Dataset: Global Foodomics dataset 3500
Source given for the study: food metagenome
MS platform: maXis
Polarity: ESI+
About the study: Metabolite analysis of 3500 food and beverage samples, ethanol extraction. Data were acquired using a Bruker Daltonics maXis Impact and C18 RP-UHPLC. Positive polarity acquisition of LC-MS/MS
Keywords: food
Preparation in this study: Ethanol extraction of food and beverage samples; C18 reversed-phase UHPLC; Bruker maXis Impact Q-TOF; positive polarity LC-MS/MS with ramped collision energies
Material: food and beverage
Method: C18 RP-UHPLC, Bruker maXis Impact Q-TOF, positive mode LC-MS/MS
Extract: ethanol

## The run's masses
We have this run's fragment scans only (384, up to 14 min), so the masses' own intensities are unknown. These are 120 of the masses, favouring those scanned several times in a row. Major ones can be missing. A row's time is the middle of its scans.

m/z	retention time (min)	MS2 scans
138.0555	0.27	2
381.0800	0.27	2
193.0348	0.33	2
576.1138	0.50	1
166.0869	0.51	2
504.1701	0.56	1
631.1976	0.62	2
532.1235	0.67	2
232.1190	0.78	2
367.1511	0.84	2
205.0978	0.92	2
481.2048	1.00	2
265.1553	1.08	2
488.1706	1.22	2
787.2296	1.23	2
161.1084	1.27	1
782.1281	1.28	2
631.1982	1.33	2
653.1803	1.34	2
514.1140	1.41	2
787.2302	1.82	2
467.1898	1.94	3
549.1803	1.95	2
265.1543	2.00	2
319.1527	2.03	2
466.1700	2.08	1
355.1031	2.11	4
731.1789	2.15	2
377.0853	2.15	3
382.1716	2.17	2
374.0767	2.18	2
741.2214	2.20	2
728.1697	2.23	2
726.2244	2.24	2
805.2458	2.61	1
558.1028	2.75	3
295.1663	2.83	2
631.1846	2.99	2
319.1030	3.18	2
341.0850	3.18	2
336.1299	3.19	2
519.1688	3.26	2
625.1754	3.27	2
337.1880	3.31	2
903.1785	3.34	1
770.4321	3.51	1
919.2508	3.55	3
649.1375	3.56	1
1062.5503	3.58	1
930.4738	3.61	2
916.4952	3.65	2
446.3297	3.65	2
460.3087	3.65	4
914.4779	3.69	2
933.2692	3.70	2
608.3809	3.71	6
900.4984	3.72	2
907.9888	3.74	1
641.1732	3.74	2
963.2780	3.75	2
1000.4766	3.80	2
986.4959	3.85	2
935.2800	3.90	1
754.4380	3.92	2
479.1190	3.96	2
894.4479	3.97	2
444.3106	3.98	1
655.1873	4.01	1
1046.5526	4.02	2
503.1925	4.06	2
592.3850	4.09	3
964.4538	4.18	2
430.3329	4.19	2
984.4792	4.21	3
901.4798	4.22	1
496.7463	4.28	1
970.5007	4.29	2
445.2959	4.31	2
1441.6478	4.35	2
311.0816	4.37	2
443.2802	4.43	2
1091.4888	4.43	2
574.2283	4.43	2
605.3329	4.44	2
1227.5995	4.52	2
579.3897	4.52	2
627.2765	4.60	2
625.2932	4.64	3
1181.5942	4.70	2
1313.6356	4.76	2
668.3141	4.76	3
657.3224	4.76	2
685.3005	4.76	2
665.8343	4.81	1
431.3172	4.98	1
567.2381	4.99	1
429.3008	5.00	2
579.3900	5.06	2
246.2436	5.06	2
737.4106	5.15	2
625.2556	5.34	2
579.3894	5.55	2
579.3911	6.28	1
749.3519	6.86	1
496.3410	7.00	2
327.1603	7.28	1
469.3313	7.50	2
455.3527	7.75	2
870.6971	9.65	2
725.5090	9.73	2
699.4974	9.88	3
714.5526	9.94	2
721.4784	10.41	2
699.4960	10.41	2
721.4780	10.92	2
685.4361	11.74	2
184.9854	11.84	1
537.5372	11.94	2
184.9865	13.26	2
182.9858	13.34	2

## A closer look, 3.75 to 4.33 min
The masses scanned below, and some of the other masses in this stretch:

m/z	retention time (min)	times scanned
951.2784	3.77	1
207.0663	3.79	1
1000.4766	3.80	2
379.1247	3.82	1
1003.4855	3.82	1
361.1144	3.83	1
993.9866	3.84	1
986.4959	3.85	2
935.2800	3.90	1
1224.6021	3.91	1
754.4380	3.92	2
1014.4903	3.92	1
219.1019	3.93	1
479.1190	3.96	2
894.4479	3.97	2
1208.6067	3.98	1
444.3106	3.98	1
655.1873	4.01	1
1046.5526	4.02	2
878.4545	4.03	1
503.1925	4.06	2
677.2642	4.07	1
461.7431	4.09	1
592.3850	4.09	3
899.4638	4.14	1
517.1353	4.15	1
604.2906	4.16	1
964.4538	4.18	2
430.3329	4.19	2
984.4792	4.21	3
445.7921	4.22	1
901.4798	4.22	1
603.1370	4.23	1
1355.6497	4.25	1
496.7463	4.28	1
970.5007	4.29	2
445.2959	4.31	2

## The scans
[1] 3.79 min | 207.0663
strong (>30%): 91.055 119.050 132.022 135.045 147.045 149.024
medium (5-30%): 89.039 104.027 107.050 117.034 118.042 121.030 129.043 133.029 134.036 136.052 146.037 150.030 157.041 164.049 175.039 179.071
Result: Ion formula C11H11O4+; adduct and structure open. (p = 1.00). Likely class: Cinnamic acids and derivatives.
Annotated peaks:
- m/z 89.039 C7H5+
- m/z 91.055 C7H7+
- m/z 104.027 C7H4O+•
- m/z 107.050 C7H7O+
- m/z 117.034 C8H5O+ (loss of C3H6O3)
- m/z 118.042 C8H6O+•
- m/z 119.050 C8H7O+ (loss of C3H4O3)
- m/z 121.030 C7H5O2+ (loss of C4H6O2)
- m/z 133.029 C8H5O2+ (loss of C3H6O2)
- m/z 134.036 C8H6O2+•
- m/z 135.045 C8H7O2+ (loss of C3H4O2)
- m/z 136.052 C8H8O2+•
- m/z 146.037 C9H6O2+•
- m/z 147.045 C9H7O2+ (loss of C2H4O2)
- m/z 149.024 C8H5O3+ (loss of C3H6O)
- m/z 164.049 C9H8O3+•
- m/z 175.039 C10H7O3+ (loss of CH4O)
- m/z 179.071 C10H11O3+ (loss of CO)

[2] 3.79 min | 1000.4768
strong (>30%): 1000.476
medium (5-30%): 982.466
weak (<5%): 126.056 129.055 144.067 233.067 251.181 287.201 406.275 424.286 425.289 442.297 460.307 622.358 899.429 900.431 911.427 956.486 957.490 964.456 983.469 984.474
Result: Ion formula probably C48H67N9NaO13+. (p = 0.65).
Annotated peaks:
- m/z 126.056 C6H8NO2+
- m/z 129.055 C6H9O3+
- m/z 144.067 C6H10NO3+
- m/z 251.181 C19H23+
- m/z 899.429 C44H60N8NaO11+
- m/z 956.486 C47H67N9NaO11+ (loss of CO2)
- m/z 982.466 C48H65N9NaO12+ (loss of H2O)
- m/z 1000.476 C48H67N9NaO13+ precursor

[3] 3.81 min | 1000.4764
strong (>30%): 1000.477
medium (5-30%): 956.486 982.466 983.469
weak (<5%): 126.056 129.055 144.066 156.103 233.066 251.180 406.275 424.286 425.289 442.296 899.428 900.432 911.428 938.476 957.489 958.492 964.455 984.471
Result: Ion formula probably C48H67N9NaO13+. (p = 0.65).
Annotated peaks:
- m/z 126.056 C6H8NO2+
- m/z 129.055 C6H9O3+
- m/z 144.066 C6H10NO3+
- m/z 156.103 C8H14NO2+
- m/z 251.180 C19H23+
- m/z 899.428 C44H60N8NaO11+
- m/z 956.486 C47H67N9NaO11+ (loss of CO2)
- m/z 982.466 C48H65N9NaO12+ (loss of H2O)
- m/z 1000.477 C48H67N9NaO13+ precursor

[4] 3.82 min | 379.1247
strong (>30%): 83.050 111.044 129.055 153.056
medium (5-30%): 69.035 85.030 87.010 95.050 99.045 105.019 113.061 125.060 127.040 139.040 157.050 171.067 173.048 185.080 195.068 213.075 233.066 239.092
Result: Ion formula probably C15H23O11+. (p = 0.80).
Annotated peaks:
- m/z 69.035 C4H5O+
- m/z 83.050 C5H7O+
- m/z 85.030 C4H5O2+
- m/z 95.050 C6H7O+
- m/z 99.045 C5H7O2+
- m/z 105.019 C3H5O4+
- m/z 111.044 C6H7O2+
- m/z 113.061 C6H9O2+
- m/z 125.060 C7H9O2+
- m/z 127.040 C6H7O3+
- m/z 129.055 C6H9O3+
- m/z 139.040 C7H7O3+
- m/z 153.056 C8H9O3+
- m/z 157.050 C7H9O4+
- m/z 171.067 C8H11O4+
- m/z 233.066 C9H13O7+
- m/z 239.092 C12H15O5+

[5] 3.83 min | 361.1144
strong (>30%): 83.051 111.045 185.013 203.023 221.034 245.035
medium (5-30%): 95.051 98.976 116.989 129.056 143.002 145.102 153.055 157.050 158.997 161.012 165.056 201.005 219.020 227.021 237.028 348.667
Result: Ion formula probably C15H21O10+. Another ion of the same compound would help confirm this. Some main peaks are unassigned, so the spectrum may be mixed.

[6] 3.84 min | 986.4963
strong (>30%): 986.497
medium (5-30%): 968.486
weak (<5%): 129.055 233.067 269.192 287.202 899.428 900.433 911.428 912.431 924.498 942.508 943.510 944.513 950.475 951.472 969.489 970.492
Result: Ion formula probably C45H73KN9O13+. Another ion of the same compound would help confirm this. (p = 0.57).
Annotated peaks:
- m/z 269.192 C19H25O+
- m/z 287.202 C19H27O2+
- m/z 899.428 C41H64KN8O12+ (loss of C4H9NO)
- m/z 911.428 C42H64KN8O12+ (loss of C3H9NO)
- m/z 942.508 C44H73KN9O11+ (loss of CO2)
- m/z 950.475 C45H69KN9O11+ (loss of 2 H2O)
- m/z 968.486 C45H71KN9O12+ (loss of H2O)
- m/z 986.497 C45H73KN9O13+ precursor

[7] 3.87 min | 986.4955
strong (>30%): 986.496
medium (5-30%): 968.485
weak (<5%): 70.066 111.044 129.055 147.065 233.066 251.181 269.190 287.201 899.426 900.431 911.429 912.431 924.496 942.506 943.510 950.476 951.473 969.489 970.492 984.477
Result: Neutral losses: H2O to 968.485, CO2 to 942.506. Small ions: 129.055 C6H9O3+, 70.066 C4H8N+. No confident formula. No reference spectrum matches.

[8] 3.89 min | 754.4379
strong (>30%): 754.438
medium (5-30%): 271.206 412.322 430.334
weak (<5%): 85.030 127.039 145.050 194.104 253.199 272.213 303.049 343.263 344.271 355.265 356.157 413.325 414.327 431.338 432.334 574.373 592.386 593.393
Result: Neutral losses: C6H10O5 to 592.386, C12H20O10 to 430.334. Tentative formulas, best first: C37H65NNaO13+, score 0.34. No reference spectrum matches.

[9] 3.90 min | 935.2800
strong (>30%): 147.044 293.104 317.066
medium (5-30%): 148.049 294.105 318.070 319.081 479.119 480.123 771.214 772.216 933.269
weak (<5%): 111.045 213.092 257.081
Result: Ion formula probably C43H51O23+. (p = 0.58).
Annotated peaks:
- m/z 147.044 C9H7O2+
- m/z 213.092 C14H13O2+
- m/z 293.104 C15H17O6+
- m/z 317.066 C16H13O7+
- m/z 479.119 C22H23O12+
- m/z 771.214 C37H39O18+

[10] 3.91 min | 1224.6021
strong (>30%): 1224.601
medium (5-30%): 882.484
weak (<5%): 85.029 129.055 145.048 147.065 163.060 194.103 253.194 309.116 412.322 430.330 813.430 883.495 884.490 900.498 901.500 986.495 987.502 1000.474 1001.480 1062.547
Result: Neutral losses: C6H10O5 to 1062.547, C12H20O10 to 900.498. Small ions: 129.055 C6H9O3+, 85.029 C4H5O2+. No confident formula. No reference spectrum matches.

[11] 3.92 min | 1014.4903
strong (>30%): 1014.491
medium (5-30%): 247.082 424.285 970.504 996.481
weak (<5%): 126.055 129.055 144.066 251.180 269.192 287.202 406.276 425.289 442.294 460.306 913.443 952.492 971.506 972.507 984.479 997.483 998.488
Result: Neutral losses: H2O to 996.481, CH2O to 984.479, CO2 to 970.504. Small ions: 144.066 C6H10NO3+, 129.055 C6H9O3+. No confident formula. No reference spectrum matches.

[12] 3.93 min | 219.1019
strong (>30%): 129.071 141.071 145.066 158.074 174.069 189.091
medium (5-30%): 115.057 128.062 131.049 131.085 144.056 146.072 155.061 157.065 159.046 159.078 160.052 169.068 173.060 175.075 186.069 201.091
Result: Ion formula C13H15O3+; adduct and structure open. (p = 1.00).
Annotated peaks:
- m/z 128.062 C10H8+•
- m/z 129.071 C10H9+ (loss of C3H6O3)
- m/z 141.071 C11H9+ (loss of C2H6O3)
- m/z 145.066 C10H9O+ (loss of C3H6O2)
- m/z 146.072 C10H10O+•
- m/z 157.065 C11H9O+ (loss of C2H6O2)
- m/z 158.074 C11H10O+•
- m/z 160.052 C10H8O2+•
- m/z 173.060 C11H9O2+ (loss of C2H6O)
- m/z 174.069 C11H10O2+•
- m/z 186.069 C12H10O2+•
- m/z 189.091 C12H13O2+ (loss of CH2O)

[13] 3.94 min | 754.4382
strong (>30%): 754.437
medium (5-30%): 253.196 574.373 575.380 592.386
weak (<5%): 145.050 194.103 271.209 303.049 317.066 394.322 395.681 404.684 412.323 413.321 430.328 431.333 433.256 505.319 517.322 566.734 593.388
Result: Neutral losses: C6H10O5 to 592.386, C6H12O6 to 574.373. No confident formula. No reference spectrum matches.

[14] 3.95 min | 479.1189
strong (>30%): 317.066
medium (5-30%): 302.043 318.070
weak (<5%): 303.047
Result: Ion formula C22H23O12+; adduct and structure open. (p = 1.00).
Annotated peaks:
- m/z 302.043 C15H10O7+•
- m/z 317.066 C16H13O7+

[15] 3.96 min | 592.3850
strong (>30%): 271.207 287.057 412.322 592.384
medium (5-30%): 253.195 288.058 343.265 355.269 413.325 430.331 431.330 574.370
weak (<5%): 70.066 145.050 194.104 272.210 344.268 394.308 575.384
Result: Ion formula probably C33H54NO8+. (p = 0.74). Likely class: Steroids and steroid derivatives. This scan alone may not settle the call.
Candidates for C33H53NO8 [M+H]+, with the chance of each:
- 7% Edpetiline, CC1CCC2N(C1)CC1C3CC4C(CC(=O)C5CC(OC6OC(CO)C(O)C(O)C6O)CCC54C)C3CCC1C2(C)O
- 6% CC1CNC2C(C)C3C(CC4C5CC=C6CC(OC7OC(CO)C(O)C(O)C7O)CCC6(C)C5CCC43C)OC2(O)C1 (in silico)
- 87% other
Annotated peaks:
- m/z 145.050 C6H9O4+
- m/z 194.104 C7H16NO5+
- m/z 271.207 C19H27O+
- m/z 287.057 C15H11O6+
- m/z 343.265 C23H35O2+
- m/z 412.322 C27H42NO2+
- m/z 592.384 C33H54NO8+ precursor

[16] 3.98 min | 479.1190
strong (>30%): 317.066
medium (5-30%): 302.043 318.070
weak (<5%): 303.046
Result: Ion formula C22H23O12+; adduct and structure open. (p = 1.00).
Annotated peaks:
- m/z 302.043 C15H10O7+•
- m/z 317.066 C16H13O7+

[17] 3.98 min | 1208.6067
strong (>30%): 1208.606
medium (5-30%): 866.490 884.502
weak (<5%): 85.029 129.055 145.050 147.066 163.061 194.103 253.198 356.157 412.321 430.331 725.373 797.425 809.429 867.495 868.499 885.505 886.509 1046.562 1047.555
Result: Ion formula probably C57H94NO26+. (p = 0.72).
Annotated peaks:
- m/z 85.029 C4H5O2+
- m/z 129.055 C6H9O3+
- m/z 145.050 C6H9O4+
- m/z 147.066 C6H11O4+
- m/z 163.061 C6H11O5+
- m/z 194.103 C7H16NO5+
- m/z 356.157 C13H26NO10+
- m/z 1047.555 C55H83O19+
- m/z 1208.606 C57H94NO26+ precursor

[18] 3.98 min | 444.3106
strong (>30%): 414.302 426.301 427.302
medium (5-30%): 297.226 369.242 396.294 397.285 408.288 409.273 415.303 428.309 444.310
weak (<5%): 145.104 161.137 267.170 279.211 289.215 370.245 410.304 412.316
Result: Ion formula probably C27H42NO4+. (p = 0.56).
Annotated peaks:
- m/z 396.294 C26H38NO2+ (loss of CH4O2)
- m/z 414.302 C26H40NO3+ (loss of CH2O)
- m/z 426.301 C27H40NO3+ (loss of H2O)
- m/z 444.310 C27H42NO4+ precursor

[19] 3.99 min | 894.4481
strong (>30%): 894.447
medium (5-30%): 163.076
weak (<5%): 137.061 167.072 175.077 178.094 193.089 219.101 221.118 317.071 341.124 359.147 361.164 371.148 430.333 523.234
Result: Small ions: 167.072 C9H11O3+, 137.061 C8H9O2+. No confident formula. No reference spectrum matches.

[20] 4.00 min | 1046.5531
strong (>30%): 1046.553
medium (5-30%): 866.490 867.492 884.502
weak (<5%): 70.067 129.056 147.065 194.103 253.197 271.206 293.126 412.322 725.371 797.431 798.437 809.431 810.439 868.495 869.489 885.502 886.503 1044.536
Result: Neutral losses: C6H10O5 to 884.502, C6H12O6 to 866.490. No confident formula. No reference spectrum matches.

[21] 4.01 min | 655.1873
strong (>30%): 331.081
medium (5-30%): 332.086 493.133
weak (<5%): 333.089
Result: Ion formula C29H35O17+; adduct and structure open. (p = 0.99).
Annotated peaks:
- m/z 331.081 C17H15O7+

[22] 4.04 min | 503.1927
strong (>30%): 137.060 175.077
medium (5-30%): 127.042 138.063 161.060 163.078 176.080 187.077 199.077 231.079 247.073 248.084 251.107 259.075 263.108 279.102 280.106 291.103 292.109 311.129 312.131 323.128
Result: C26H32O11, seen as [M+H-H2O]+. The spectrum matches Dehydrodiconiferyl alcohol 4-O-beta-D-glucopyranoside, COc1cc(C2Oc3c(OC)cc(C=CCO)cc3C2CO)ccc1OC1OC(CO)C(O)C(O)C1O (MSI level 2). Stereochemistry is not determined. Compound class: 2-arylbenzofuran flavonoids.
Annotated peaks:
- m/z 137.060 C8H9O2+
- m/z 161.060 C10H9O2+
- m/z 175.077 C11H11O2+
- m/z 187.077 C12H11O2+
- m/z 199.077 C13H11O2+
- m/z 251.107 C17H15O2+
- m/z 263.108 C18H15O2+
- m/z 291.103 C19H15O3+
- m/z 311.129 C19H19O4+

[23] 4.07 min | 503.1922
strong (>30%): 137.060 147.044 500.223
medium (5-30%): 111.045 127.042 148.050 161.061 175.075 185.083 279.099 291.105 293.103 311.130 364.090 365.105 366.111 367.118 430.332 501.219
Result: Ion formula probably C26H31O10+. (p = 0.61).
Annotated peaks:
- m/z 111.045 C6H7O2+
- m/z 137.060 C8H9O2+
- m/z 147.044 C9H7O2+
- m/z 161.061 C10H9O2+
- m/z 185.083 C9H13O4+
- m/z 293.103 C15H17O6+
- m/z 311.130 C19H19O4+
- m/z 366.111 C21H18O6+•
- m/z 367.118 C21H19O6+

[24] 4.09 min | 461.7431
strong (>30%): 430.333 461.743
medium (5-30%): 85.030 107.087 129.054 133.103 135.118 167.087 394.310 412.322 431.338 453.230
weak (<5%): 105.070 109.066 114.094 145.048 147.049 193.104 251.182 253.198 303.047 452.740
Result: Small ions: 135.118 C10H15+, 109.066 C7H9O+, 105.070 C8H9+. No confident formula. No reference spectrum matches.

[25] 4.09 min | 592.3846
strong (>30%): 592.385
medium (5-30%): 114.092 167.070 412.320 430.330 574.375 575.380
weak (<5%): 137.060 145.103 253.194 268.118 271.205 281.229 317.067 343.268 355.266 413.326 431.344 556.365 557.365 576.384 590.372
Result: Neutral losses: H2O to 574.375, 2 H2O to 556.365, C6H12O6 to 412.320. Tentative formulas, best first: C31H55NNaO8+, score 0.64. The first would be C31H55NO8 as [M+Na]+. If C31H55NNaO8+: assigned product ions: 574.375 C31H53NNaO7+, 430.330 C25H45NNaO3+, 412.320 C25H43NNaO2+, 281.229 C21H29+, 271.205 C17H28NaO+, 167.070 C9H11O3+, 145.103 C11H13+, 137.060 C8H9O2+, 114.092 C6H12NO+. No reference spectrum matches.

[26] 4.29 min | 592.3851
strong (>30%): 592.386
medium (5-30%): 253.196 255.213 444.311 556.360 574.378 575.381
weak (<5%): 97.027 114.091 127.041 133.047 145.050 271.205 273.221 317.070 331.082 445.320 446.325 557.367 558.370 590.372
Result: Ion formula probably C33H54NO8+.

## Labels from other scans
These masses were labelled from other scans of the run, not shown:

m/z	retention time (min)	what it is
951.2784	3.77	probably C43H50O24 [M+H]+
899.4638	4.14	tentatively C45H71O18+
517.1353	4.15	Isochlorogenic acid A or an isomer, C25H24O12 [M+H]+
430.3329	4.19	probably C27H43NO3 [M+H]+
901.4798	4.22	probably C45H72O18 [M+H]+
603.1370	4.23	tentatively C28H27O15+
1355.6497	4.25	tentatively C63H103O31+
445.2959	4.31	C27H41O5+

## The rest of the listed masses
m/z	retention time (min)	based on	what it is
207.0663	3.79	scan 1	C11H11O4+
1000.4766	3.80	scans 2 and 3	tentatively C48H67N9NaO13+
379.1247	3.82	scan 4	tentatively C15H23O11+
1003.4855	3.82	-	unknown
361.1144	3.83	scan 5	tentatively C15H21O10+ (the spectrum may be mixed)
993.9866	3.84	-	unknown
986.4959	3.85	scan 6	tentatively C45H73KN9O13+
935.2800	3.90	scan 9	tentatively C43H51O23+
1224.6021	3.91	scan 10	unknown
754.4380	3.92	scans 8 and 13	unknown
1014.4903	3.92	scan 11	unknown
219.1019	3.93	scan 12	C13H15O3+
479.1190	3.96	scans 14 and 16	C22H23O12+
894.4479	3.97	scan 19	unknown
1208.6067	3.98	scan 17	tentatively C57H94NO26+
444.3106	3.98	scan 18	tentatively C27H42NO4+
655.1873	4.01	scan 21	C29H35O17+
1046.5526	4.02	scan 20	unknown
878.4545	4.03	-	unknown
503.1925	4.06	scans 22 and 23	putatively Dehydrodiconiferyl alcohol 4-O-beta-D-glucopyranoside or an isomer, C26H32O11 [M+H-H2O]+
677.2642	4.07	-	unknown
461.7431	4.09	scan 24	unknown
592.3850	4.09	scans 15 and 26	tentatively C33H54NO8+
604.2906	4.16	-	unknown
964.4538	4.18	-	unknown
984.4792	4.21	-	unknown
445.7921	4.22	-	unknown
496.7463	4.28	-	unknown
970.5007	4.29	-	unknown